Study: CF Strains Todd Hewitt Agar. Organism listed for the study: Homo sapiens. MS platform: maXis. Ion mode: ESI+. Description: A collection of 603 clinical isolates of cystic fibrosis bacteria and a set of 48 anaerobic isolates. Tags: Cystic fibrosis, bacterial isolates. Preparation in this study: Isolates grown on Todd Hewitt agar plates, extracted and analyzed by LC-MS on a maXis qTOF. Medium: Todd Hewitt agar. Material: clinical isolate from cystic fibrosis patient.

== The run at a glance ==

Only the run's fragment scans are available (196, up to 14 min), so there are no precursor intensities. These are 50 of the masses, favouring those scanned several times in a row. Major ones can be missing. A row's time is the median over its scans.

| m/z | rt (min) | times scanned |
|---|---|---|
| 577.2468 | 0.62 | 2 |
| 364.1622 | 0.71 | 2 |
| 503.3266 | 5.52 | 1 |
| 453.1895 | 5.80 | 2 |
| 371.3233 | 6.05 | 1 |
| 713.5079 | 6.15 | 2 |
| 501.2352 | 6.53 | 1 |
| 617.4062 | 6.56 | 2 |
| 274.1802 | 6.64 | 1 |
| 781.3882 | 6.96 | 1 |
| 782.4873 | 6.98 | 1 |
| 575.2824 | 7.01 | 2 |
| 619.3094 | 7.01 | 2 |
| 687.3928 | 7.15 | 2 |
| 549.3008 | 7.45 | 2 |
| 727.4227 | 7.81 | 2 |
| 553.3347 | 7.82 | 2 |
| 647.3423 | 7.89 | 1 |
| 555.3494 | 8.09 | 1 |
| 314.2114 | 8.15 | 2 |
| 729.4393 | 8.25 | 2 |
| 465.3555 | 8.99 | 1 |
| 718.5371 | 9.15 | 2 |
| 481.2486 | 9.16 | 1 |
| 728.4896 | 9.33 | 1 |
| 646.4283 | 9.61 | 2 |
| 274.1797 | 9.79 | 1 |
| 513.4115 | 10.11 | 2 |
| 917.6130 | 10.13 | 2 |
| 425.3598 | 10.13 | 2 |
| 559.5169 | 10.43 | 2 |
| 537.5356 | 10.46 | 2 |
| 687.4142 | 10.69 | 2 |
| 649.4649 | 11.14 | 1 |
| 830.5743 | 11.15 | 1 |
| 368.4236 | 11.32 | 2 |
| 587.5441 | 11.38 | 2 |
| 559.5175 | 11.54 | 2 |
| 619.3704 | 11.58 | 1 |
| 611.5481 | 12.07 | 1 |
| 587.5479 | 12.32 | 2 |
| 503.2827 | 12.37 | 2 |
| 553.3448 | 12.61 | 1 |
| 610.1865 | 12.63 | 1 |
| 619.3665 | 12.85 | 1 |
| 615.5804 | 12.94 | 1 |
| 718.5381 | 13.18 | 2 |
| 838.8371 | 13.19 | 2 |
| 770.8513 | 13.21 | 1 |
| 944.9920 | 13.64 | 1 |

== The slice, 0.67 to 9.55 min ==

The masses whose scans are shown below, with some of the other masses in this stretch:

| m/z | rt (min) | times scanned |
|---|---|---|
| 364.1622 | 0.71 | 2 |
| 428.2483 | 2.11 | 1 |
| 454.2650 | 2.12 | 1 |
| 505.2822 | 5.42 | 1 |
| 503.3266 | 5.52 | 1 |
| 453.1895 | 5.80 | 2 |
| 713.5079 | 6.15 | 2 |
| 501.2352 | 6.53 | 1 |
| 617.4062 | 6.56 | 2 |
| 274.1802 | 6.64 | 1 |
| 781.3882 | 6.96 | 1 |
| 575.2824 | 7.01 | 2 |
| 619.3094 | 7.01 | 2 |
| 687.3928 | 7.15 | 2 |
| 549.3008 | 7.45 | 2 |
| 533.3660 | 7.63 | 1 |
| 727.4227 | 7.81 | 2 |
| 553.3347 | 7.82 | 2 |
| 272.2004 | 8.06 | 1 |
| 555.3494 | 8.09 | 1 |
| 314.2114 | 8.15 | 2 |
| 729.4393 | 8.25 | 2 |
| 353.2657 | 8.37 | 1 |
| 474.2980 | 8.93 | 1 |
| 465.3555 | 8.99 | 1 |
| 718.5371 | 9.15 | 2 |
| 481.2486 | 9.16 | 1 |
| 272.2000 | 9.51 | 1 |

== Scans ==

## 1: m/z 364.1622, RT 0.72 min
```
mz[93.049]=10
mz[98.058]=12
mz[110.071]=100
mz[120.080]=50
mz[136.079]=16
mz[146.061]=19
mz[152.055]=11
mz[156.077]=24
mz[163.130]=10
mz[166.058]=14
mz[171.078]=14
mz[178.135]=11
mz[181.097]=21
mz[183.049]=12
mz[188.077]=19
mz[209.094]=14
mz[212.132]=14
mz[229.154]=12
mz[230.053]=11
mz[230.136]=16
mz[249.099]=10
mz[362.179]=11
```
By mass alone: 120.080 C8H10N+. Often a marker: 120.080 (phenylalanine immonium); isomers are possible. No confident formula. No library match.

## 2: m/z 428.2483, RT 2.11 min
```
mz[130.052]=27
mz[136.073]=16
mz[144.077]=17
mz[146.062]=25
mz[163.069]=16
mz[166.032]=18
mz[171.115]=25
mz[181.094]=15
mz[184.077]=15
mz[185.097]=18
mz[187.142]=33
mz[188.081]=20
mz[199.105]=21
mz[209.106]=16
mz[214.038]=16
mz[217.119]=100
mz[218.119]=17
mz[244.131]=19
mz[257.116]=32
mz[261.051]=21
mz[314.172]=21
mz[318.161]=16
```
No confident formula. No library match.

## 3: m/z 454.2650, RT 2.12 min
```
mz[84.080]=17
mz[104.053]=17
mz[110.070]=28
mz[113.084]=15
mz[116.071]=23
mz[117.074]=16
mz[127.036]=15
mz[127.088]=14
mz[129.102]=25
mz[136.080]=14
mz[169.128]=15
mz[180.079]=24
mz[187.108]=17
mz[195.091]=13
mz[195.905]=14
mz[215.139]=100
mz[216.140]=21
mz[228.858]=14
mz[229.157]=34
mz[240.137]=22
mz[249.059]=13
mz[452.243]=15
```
By mass alone: 116.071 C5H10NO2+, 84.080 C5H10N+. Often a marker: 84.080 (lysine or pipecolate immonium); isomers are possible. No confident formula. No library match.

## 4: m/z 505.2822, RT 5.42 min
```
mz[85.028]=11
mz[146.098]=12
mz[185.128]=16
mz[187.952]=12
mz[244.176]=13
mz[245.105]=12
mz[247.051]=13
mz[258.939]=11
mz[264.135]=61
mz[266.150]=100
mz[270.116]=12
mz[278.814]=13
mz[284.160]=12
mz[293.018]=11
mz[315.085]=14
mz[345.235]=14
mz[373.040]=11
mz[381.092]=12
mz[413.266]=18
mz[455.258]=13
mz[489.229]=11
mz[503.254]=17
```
C32H38N2NaO2+; most likely C16H19NO as [2M+Na]+. No structure assigned. This ion alone may not settle the call.
Assigned peaks: 284.160 C16H23NNaO2+ | 266.150 C16H21NNaO+ | 85.028 C4H5O2+

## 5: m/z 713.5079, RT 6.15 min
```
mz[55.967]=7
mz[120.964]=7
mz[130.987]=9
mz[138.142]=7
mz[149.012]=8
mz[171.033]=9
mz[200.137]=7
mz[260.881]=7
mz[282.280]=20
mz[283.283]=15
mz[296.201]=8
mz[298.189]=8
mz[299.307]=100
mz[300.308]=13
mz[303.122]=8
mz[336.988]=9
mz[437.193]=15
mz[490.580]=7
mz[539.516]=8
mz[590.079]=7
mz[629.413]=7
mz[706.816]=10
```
No confident formula. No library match.

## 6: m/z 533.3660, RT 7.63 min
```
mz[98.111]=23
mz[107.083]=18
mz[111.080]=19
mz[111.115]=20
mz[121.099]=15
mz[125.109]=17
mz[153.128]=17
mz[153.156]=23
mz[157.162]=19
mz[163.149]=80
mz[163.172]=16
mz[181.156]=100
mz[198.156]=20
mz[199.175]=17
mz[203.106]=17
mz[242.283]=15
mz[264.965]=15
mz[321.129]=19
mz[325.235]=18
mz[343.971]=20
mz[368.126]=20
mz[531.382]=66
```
By mass alone: 153.128 C10H17O+, 111.115 C8H15+. No confident formula. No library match.

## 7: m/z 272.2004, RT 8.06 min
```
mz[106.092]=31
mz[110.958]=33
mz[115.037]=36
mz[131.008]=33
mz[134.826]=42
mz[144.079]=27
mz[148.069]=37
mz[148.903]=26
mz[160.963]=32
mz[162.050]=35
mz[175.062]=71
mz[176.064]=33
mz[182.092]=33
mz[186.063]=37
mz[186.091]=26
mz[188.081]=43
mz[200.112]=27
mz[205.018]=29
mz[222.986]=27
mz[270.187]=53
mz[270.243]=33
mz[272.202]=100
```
Ion formula C18H26NO+; adduct and structure open. This scan alone may not settle the call. Some main peaks are unassigned, so the spectrum may be mixed.

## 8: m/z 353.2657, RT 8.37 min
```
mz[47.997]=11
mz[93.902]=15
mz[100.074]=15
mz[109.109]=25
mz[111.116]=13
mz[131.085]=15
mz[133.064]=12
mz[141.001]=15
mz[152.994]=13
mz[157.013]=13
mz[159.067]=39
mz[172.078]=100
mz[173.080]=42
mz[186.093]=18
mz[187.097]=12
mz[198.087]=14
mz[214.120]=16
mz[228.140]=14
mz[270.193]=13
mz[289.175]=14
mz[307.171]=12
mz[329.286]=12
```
By mass alone: 131.085 C10H11+, 111.116 C8H15+. No confident formula. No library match.

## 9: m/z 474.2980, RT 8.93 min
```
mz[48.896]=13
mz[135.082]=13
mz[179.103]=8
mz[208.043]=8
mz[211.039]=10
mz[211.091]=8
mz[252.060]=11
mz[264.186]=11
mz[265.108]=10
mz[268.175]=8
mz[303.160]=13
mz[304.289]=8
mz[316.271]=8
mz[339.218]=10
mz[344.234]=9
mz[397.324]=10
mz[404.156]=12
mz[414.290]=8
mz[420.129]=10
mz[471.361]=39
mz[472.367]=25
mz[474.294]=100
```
Tentative composition C29H41NNaO3+. This ion alone may not settle the call.

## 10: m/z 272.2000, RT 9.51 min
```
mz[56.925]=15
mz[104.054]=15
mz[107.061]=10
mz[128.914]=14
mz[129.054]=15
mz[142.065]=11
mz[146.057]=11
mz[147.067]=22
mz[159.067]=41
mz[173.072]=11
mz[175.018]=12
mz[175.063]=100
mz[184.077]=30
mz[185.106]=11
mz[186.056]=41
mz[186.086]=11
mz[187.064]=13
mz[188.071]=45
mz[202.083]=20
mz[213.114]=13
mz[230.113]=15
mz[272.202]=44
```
By mass alone: 142.065 C10H8N+. No confident formula. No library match.

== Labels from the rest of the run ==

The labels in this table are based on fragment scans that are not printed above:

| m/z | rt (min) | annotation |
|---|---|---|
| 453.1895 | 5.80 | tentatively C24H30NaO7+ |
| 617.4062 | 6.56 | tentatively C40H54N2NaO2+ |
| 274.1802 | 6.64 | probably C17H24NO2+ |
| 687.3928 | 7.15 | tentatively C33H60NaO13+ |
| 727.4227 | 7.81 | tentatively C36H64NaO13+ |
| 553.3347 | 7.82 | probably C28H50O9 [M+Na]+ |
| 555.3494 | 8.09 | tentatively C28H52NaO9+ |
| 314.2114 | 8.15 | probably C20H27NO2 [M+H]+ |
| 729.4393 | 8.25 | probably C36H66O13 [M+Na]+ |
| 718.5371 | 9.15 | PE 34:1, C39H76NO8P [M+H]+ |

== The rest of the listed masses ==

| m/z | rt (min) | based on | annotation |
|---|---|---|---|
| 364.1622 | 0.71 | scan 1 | unlabelled |
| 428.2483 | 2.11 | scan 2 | unlabelled |
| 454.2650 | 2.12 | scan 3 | unlabelled |
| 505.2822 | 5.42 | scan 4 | probably C16H19NO [2M+Na]+ |
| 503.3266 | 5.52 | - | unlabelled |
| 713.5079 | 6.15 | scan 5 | unlabelled |
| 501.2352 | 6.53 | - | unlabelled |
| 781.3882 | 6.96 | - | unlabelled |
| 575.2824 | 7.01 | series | likely a PEG-type polymer or detergent, one of a series with steps of C2H4O |
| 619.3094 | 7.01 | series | likely a PEG-type polymer or detergent, one of a series with steps of C2H4O |
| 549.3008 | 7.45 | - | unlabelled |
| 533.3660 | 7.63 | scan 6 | unlabelled |
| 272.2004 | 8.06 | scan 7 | probably C18H26NO+ (the spectrum may be mixed) |
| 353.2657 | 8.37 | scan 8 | unlabelled |
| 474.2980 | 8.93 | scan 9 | tentatively C29H41NNaO3+ |
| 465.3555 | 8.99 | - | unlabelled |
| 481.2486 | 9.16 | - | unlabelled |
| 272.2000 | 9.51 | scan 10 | unlabelled |